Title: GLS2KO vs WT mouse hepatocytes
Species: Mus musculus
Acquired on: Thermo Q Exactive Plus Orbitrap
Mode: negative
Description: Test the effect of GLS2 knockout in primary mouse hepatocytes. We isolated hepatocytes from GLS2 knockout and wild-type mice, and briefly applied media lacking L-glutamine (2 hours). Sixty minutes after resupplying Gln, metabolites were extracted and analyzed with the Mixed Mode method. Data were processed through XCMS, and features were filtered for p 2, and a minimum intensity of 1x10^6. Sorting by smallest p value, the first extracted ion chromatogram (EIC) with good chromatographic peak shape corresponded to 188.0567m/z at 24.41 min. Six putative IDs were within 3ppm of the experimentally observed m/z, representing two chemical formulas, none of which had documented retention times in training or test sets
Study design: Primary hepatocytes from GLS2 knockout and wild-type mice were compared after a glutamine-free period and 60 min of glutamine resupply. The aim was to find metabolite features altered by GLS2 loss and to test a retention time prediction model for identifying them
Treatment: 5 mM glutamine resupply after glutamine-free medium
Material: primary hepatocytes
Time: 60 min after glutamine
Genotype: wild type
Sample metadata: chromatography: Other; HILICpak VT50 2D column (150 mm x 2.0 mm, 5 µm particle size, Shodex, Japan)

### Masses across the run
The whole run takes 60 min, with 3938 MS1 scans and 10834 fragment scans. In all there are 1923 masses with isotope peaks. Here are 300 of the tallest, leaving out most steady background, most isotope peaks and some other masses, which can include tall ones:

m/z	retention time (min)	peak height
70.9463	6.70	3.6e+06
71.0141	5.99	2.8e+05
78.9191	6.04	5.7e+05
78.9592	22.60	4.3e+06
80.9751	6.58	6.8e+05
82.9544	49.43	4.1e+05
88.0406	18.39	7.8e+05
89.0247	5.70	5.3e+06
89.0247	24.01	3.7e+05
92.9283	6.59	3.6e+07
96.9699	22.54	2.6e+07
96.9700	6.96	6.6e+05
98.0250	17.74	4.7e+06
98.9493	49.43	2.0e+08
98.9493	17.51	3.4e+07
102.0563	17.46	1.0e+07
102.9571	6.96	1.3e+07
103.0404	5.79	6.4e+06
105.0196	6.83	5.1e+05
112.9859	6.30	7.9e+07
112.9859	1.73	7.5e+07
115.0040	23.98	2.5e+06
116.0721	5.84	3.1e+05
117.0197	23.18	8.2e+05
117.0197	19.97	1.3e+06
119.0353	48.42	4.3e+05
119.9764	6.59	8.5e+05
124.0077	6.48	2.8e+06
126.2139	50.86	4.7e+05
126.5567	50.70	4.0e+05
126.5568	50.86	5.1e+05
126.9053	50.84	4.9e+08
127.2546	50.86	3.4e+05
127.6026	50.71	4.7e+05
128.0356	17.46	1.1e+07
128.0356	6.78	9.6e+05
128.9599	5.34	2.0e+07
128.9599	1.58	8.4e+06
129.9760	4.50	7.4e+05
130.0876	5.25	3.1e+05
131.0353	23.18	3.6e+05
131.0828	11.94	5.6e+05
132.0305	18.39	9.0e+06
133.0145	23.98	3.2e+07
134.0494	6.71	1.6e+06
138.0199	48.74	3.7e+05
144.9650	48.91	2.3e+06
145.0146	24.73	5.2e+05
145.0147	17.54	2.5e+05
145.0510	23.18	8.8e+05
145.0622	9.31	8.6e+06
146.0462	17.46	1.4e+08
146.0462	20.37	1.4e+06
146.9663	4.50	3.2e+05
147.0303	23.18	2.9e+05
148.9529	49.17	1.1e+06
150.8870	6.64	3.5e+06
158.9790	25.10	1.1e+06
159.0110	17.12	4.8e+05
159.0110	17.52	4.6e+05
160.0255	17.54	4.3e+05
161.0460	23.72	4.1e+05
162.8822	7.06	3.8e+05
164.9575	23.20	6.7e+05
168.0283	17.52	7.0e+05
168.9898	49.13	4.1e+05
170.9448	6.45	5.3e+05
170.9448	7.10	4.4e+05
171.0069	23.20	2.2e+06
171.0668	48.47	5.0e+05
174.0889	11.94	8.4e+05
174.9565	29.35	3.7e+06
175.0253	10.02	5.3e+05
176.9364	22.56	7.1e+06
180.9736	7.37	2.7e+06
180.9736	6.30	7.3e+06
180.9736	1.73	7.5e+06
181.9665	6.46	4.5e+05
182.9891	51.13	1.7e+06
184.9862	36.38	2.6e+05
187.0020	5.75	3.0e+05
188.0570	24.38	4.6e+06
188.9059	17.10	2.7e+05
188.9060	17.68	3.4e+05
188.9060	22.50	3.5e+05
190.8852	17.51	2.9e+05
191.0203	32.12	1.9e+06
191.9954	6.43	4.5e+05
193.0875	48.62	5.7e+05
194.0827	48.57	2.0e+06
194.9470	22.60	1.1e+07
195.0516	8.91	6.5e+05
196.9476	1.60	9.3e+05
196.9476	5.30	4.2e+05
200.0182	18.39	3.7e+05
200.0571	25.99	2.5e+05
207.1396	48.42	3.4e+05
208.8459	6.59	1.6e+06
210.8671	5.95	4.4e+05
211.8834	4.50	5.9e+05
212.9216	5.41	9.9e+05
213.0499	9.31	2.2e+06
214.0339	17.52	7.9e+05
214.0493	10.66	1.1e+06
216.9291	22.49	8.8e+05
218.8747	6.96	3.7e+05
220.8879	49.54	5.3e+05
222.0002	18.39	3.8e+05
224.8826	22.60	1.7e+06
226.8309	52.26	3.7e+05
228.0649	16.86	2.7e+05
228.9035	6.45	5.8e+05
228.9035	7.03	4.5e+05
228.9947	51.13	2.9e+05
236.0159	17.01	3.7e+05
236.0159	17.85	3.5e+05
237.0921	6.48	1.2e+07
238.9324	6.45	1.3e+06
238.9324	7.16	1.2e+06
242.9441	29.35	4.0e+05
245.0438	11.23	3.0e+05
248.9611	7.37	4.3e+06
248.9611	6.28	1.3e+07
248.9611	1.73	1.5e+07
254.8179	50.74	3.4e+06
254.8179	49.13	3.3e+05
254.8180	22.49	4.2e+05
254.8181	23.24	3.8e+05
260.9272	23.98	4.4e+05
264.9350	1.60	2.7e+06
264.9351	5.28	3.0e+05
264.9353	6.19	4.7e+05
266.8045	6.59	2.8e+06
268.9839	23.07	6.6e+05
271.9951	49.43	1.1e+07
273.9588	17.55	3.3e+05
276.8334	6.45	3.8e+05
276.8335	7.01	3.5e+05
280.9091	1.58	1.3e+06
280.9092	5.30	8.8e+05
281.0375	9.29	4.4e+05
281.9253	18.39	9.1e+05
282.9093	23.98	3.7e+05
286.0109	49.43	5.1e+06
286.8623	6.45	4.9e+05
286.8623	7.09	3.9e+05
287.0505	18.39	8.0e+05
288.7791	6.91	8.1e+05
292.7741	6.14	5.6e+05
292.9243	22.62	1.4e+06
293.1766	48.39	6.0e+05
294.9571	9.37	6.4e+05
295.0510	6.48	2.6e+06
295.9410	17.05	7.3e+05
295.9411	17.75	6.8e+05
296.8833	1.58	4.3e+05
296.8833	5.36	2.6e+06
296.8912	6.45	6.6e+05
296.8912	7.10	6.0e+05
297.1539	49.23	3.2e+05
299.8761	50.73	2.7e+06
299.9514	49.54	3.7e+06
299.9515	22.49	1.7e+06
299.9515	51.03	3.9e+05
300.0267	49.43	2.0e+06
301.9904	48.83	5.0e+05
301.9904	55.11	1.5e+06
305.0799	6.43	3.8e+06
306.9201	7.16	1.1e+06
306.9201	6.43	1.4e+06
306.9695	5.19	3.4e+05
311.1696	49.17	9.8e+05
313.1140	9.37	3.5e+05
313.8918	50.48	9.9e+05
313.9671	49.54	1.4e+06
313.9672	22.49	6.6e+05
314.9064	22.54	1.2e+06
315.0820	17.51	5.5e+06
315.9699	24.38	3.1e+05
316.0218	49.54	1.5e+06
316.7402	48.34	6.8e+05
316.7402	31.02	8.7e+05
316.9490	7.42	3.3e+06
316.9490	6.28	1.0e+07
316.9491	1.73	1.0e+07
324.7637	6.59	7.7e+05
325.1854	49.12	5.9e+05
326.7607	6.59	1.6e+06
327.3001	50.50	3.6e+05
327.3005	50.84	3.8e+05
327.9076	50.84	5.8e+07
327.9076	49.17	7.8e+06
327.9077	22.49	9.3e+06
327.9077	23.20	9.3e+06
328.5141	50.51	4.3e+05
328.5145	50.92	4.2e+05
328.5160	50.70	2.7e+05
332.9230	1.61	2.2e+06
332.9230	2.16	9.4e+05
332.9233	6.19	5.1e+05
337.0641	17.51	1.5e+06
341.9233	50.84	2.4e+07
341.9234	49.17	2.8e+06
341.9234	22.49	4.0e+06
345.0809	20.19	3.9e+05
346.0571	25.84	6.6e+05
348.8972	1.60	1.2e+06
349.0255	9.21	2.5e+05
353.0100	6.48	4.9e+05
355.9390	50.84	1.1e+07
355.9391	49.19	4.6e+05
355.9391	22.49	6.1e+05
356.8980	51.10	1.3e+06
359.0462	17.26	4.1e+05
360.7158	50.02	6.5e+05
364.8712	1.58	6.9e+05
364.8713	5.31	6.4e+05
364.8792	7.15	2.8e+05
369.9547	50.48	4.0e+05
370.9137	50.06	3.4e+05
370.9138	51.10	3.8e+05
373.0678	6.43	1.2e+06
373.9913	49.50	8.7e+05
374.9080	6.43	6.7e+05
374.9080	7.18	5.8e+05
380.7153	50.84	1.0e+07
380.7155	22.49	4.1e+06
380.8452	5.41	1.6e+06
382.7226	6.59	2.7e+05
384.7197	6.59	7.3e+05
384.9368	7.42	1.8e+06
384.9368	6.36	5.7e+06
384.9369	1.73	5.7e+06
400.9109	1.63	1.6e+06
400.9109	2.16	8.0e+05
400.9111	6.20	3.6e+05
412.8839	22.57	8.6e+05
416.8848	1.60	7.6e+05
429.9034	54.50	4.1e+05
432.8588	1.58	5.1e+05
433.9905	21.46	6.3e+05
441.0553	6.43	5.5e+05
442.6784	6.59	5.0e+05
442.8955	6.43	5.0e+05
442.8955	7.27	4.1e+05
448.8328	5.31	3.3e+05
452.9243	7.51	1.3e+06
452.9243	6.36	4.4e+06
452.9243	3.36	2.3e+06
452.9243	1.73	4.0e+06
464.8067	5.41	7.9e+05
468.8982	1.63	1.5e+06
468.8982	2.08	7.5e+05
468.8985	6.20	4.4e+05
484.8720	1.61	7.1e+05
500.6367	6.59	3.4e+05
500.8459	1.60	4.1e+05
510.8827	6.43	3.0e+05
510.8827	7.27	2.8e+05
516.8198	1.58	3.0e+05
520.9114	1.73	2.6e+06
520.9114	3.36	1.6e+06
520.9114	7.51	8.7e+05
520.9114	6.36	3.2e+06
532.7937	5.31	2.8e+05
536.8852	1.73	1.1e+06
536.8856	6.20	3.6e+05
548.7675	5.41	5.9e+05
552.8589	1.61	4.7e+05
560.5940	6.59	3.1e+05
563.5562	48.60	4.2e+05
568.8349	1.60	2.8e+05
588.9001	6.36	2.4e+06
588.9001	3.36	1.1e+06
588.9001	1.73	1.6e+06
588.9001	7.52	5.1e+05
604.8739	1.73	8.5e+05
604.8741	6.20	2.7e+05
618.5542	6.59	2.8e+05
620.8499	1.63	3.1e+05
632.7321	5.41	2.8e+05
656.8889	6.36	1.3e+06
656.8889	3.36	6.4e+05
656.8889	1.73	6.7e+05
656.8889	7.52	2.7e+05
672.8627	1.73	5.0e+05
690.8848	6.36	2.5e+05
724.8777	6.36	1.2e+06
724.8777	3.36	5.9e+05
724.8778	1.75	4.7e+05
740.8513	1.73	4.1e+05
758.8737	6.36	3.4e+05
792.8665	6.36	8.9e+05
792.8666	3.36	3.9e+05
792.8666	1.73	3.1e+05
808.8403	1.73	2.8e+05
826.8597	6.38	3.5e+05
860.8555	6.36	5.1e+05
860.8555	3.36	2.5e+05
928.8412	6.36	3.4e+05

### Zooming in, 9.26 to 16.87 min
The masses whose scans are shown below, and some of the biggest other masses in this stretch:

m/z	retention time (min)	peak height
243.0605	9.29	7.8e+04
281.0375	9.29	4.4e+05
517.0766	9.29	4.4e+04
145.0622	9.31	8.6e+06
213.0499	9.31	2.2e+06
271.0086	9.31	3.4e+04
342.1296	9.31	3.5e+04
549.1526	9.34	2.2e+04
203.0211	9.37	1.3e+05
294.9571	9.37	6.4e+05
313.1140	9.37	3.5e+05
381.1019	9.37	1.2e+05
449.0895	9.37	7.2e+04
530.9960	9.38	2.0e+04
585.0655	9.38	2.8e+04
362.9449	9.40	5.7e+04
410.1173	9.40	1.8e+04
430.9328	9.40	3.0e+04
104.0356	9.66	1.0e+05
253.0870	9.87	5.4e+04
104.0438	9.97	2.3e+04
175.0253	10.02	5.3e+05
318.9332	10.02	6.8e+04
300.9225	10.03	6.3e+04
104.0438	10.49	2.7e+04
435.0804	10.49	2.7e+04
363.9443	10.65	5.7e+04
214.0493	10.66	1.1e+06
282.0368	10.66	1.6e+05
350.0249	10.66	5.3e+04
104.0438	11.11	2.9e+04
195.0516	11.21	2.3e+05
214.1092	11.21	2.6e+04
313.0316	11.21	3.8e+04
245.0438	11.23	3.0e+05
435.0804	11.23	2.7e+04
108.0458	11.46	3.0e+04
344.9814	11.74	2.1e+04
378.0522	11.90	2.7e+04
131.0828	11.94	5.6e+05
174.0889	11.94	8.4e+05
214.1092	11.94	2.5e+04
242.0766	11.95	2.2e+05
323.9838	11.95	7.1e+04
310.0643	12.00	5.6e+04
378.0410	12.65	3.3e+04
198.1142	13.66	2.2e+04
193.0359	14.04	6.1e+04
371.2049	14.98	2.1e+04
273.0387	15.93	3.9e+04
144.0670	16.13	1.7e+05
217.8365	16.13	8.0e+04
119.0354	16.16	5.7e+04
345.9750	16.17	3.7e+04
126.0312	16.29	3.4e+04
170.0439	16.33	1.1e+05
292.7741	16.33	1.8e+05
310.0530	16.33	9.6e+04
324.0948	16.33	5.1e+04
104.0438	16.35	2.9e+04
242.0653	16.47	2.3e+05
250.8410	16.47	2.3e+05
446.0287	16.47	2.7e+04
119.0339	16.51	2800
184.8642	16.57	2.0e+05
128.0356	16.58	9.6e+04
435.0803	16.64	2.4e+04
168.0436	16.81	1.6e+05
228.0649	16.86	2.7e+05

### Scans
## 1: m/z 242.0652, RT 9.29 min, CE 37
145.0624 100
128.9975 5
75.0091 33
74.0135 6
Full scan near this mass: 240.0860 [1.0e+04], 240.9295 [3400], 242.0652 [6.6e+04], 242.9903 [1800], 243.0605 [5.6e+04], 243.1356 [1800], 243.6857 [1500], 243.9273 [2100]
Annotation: Tentative composition C8H13NNaO6-. Another ion of the same compound would help confirm this. Much of the strong signal is not assigned to this ion.

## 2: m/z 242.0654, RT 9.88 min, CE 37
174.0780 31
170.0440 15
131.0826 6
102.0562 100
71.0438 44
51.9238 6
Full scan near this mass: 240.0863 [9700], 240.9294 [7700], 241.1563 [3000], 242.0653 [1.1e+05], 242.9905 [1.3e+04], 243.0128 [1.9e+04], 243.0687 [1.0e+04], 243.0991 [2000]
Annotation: No confident formula. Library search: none.

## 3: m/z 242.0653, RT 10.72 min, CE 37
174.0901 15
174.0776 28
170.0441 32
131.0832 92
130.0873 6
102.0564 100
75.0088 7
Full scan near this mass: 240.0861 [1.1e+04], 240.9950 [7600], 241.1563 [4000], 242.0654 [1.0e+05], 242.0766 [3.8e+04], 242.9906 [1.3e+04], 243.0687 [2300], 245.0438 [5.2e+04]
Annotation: Ion C8H13NNaO6-, likely [M-H+HCOONa]- of C7H13NO4; structure open. Another ion of the same compound would help confirm this. Estimated probability 0.79.
Peaks:
75.0088 C2H3O3-
102.0564 C4H8NO2-
130.0873 C6H12NO2-
170.0441 C5H9NNaO4- (C3H4O2 lost)
174.0776 C7H12NO4- (CHNaO2 lost)

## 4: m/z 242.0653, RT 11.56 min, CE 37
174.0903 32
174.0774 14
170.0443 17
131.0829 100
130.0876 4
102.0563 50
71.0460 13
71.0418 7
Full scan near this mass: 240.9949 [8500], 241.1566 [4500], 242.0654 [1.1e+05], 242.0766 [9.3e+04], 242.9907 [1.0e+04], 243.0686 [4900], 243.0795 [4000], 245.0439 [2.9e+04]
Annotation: The ion is C8H13NNaO6-. Another ion of the same compound would help confirm this.

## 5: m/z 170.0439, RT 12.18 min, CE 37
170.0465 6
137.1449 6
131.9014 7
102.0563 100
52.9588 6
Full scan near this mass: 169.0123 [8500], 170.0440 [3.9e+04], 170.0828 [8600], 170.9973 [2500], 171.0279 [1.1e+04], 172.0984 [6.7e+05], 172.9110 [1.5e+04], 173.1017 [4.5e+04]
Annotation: Tentative composition C5H9NNaO4-. Another ion of the same compound would help confirm this. Estimated probability 0.82.
Peaks:
102.0563 C4H8NO2- (CHNaO2 lost)

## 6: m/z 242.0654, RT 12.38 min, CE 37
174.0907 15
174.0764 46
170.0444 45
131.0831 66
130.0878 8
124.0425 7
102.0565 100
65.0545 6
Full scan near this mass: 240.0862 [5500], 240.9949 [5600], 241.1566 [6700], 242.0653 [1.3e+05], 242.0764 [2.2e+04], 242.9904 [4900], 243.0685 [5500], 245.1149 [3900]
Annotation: Ion C8H13NNaO6-, likely [M-H+HCOONa]- of C7H13NO4; structure open. Another ion of the same compound would help confirm this. Estimated probability 0.79.
Peaks:
102.0565 C4H8NO2-
130.0878 C6H12NO2-
170.0444 C5H9NNaO4- (C3H4O2 lost)

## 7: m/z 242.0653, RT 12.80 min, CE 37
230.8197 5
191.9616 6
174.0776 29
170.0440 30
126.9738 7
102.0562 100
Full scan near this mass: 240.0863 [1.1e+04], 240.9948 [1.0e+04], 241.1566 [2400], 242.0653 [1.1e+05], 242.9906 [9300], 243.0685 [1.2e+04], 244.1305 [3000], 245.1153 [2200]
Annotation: Ion C8H13NNaO6-, likely [M-H+HCOONa]- of C7H13NO4; structure open. Another ion of the same compound would help confirm this. Estimated probability 0.81.
Peaks:
102.0562 C4H8NO2-
170.0440 C5H9NNaO4- (C3H4O2 lost)
174.0776 C7H12NO4- (CHNaO2 lost)

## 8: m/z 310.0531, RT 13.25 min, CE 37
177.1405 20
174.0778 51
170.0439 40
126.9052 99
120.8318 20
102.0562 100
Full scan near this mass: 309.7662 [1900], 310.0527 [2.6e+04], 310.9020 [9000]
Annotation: No confident formula. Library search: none.

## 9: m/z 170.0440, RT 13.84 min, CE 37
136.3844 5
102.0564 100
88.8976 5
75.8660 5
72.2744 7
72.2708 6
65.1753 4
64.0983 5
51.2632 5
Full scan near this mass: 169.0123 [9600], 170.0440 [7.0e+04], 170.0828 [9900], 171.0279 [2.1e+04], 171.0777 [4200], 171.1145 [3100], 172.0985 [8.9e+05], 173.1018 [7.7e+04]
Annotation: Tentative composition C5H9NNaO4-. Another ion of the same compound would help confirm this. Estimated probability 0.90.
Peaks:
102.0564 C4H8NO2- (CHNaO2 lost)

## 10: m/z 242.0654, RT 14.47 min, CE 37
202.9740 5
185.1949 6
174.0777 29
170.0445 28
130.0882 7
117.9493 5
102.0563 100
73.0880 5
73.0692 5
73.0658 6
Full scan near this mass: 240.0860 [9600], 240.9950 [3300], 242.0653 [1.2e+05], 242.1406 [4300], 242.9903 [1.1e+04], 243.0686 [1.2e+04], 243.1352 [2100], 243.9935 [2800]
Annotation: Ion C8H13NNaO6-, likely [M-H+HCOONa]- of C7H13NO4; structure open. Another ion of the same compound would help confirm this. Estimated probability 0.82.
Peaks:
73.0658 C4H9O-
102.0563 C4H8NO2-
130.0882 C6H12NO2-
170.0445 C5H9NNaO4- (C3H4O2 lost)
174.0777 C7H12NO4- (CHNaO2 lost)

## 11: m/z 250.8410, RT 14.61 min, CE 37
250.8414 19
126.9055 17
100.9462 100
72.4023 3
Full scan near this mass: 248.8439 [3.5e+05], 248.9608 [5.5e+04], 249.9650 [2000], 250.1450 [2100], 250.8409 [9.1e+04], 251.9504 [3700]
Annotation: Reads as inorganic or metal-containing ion. A better scan would help confirm this. Estimated probability 0.78.

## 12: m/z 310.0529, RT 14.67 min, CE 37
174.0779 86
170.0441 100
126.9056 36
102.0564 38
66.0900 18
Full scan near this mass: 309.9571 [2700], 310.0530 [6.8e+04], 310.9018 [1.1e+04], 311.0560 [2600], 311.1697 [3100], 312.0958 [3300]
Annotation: Candidate ion formulas, none certain: C8H12N3O10-, score 0.09. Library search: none.

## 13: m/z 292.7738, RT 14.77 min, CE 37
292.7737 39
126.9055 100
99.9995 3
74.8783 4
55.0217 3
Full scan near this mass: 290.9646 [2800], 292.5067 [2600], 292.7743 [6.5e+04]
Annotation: Reads as inorganic or metal-containing ion. Estimated probability 0.65.

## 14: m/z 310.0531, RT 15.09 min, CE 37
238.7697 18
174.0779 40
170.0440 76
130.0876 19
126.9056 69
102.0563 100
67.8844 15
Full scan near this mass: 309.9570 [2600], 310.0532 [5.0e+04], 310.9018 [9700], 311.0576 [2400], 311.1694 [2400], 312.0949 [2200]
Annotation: No confident formula. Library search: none.

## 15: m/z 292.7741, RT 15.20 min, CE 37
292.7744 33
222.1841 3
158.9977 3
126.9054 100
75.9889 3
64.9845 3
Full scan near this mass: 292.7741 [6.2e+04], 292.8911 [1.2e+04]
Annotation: Reads as inorganic or metal-containing ion. Estimated probability 0.65.

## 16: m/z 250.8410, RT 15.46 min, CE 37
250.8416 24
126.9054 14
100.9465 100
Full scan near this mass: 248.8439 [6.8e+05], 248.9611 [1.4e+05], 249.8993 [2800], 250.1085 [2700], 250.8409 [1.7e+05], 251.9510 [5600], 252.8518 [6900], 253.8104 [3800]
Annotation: Reads as inorganic or metal-containing ion. Estimated probability 0.65.

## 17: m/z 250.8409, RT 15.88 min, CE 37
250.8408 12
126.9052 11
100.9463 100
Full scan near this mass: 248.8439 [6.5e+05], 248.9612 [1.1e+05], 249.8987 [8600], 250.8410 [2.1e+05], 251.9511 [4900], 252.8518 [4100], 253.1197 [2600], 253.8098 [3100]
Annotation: Reads as inorganic or metal-containing ion. Estimated probability 0.65.

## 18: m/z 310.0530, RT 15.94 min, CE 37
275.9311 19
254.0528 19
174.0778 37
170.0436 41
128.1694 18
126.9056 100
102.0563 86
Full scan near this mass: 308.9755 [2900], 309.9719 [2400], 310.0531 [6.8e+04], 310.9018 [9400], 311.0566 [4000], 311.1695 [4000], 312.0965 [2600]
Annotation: No confident formula. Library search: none.

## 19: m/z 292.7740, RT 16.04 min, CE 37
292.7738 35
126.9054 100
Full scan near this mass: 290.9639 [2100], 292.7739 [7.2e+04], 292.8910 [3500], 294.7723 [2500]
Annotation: Reads as inorganic or metal-containing ion. Estimated probability 0.65.

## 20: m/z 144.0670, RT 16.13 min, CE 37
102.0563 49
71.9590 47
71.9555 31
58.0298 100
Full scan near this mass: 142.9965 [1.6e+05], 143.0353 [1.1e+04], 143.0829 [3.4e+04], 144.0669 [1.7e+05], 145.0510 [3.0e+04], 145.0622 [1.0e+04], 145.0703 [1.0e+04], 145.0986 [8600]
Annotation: [M-H]- of C6H11NO3; a weak lead is 4-acetamidobutanoate, CC(=O)NCCCC(=O)O or something close to it. Estimated probability 0.53.
Peaks:
58.0298 C2H4NO- (C4H6O2 lost)
102.0563 C4H8NO2- (C2H2O lost)
Structure candidates for C6H11NO3 [M-H]-, most likely first:
4-acetamidobutanoate, CC(=O)NCCCC(=O)O, p=49%
2-acetamidobutanoic acid, CCC(NC(C)=O)C(=O)O, p=8%
other, p=43%

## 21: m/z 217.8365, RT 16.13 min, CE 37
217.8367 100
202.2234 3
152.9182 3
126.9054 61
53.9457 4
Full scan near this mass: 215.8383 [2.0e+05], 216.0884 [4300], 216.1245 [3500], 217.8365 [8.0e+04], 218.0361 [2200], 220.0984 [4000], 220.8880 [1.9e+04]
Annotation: Reads as inorganic or metal-containing ion. Estimated probability 0.65.

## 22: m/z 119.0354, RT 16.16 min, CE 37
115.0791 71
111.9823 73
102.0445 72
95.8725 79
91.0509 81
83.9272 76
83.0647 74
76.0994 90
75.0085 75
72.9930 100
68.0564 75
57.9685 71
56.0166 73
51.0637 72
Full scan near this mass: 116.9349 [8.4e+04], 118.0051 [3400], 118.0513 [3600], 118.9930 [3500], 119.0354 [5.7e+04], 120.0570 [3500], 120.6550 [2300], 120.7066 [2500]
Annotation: The ion is C4H7O4-. Much of the strong signal is not assigned to this ion.

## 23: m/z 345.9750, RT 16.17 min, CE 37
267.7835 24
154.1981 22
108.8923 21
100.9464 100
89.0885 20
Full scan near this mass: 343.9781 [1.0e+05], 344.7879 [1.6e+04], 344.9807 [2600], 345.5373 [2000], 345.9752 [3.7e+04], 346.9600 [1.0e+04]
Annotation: Reads as inorganic or metal-containing ion. Estimated probability 0.65.

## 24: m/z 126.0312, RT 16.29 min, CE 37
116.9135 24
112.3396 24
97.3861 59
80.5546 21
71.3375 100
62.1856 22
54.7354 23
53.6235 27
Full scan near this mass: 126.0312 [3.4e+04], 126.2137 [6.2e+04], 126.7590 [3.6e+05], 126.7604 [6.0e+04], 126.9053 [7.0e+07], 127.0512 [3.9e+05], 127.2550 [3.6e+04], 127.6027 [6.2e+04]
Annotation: Tentative composition C4H4N3O2-. Another ion of the same compound would help confirm this. Much of the strong signal is not assigned to this ion. The spectrum may be mixed.

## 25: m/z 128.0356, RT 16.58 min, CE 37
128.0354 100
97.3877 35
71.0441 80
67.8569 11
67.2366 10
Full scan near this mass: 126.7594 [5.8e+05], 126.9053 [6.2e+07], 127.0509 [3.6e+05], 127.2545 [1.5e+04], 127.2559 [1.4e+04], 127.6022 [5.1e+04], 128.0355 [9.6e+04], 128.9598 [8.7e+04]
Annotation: The ion is C5H6NO3-. A better scan would help confirm this. Much of the strong signal is not assigned to this ion.

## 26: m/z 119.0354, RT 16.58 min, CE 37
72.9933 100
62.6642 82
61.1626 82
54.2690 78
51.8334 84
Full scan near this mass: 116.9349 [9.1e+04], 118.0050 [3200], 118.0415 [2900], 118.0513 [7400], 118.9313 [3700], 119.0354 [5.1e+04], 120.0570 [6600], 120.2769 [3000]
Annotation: The ion is C4H7O4-. A better scan would help confirm this. Much of the strong signal is not assigned to this ion.

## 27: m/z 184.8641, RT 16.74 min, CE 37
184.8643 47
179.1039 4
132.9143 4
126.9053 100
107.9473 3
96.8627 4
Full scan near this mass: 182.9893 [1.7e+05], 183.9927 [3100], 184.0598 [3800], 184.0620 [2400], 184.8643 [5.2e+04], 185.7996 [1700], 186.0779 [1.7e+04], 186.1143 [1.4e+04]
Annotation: Reads as inorganic or metal-containing ion. Estimated probability 0.65.

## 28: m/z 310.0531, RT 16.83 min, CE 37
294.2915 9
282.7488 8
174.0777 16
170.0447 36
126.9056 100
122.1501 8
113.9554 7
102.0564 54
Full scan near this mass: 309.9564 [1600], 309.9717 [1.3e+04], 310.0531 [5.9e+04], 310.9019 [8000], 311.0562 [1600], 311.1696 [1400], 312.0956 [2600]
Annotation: No confident formula. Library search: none.

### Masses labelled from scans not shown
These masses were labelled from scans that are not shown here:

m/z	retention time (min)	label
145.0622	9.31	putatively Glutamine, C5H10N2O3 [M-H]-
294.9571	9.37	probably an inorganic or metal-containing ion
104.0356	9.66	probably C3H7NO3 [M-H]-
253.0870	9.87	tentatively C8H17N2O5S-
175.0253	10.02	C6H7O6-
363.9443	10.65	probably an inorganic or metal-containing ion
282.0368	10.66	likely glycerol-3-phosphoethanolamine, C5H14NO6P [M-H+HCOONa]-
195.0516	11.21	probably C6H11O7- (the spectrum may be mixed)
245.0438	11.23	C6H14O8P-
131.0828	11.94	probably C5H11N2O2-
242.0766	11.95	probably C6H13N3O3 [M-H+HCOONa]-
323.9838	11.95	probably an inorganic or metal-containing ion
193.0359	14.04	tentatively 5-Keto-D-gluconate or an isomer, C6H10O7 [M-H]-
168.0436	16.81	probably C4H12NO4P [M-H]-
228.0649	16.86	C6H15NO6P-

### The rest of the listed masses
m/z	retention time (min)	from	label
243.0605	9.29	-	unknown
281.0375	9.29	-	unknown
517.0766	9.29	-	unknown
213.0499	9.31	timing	probably [M-H+HCOONa]- of the molecule that gives 145.0622 (putatively Glutamine)
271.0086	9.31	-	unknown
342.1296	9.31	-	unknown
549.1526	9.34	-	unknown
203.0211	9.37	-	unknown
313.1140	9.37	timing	probably [2M+Na-2H]- of the molecule that gives 145.0622 (putatively Glutamine)
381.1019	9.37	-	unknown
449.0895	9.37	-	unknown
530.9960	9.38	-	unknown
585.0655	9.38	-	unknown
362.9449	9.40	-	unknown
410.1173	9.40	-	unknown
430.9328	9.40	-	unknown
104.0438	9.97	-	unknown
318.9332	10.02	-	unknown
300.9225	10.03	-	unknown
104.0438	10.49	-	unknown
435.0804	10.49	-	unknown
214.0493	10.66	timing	probably [M-H]- of the molecule that gives 282.0368 (likely glycerol-3-phosphoethanolamine)
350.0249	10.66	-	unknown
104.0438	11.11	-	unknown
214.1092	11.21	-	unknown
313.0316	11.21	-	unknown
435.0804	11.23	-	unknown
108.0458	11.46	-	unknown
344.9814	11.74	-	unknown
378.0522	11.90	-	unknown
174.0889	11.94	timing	probably [M-H]- of the molecule that gives 242.0766 (C6H13N3O3)
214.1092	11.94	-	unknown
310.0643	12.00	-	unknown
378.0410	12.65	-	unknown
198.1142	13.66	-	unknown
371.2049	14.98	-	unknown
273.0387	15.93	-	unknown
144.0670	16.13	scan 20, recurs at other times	tentatively 4-acetamidobutanoate or an isomer, C6H11NO3 [M-H]- (perhaps background, or a peak's tail)
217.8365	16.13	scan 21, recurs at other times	probably an inorganic or metal-containing ion (perhaps background, or a peak's tail)
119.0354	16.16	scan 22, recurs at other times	probably C4H7O4- (the spectrum may be mixed) (perhaps background, or a peak's tail)
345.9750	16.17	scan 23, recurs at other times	probably an inorganic or metal-containing ion (perhaps background, or a peak's tail)
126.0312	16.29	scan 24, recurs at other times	tentatively C4H4N3O2- (the spectrum may be mixed) (perhaps background, or a peak's tail)
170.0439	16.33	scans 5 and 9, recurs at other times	tentatively C5H9NNaO4- (perhaps background, or a peak's tail)
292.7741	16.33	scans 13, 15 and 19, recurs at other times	probably an inorganic or metal-containing ion (perhaps background, or a peak's tail)
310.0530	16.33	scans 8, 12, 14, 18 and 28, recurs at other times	unknown (perhaps background, or a peak's tail)
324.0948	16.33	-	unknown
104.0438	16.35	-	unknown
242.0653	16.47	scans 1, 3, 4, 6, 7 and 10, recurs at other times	probably C7H13NO4 [M-H+HCOONa]- (perhaps background, or a peak's tail)
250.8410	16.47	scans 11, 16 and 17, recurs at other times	probably an inorganic or metal-containing ion (perhaps background, or a peak's tail)
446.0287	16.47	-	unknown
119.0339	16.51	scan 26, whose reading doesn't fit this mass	unknown
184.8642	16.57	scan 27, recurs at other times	probably an inorganic or metal-containing ion (perhaps background, or a peak's tail)
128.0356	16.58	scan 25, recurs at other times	probably C5H6NO3- (the spectrum may be mixed) (perhaps background, or a peak's tail)
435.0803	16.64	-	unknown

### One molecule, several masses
- At 9.31 min, 3 masses probably come from one molecule, putatively Glutamine (C5H10N2O3): 145.0622 [M-H]-, 213.0499 [M-H+HCOONa]- and 313.1140 [2M+Na-2H]-.
- At 10.66 min, 2 masses probably come from one molecule, likely glycerol-3-phosphoethanolamine (C5H14NO6P): 282.0368 [M-H+HCOONa]- and 214.0493 [M-H]-.
- At 11.95 min, 2 masses probably come from one molecule, C6H13N3O3: 242.0766 [M-H+HCOONa]- and 174.0889 [M-H]-.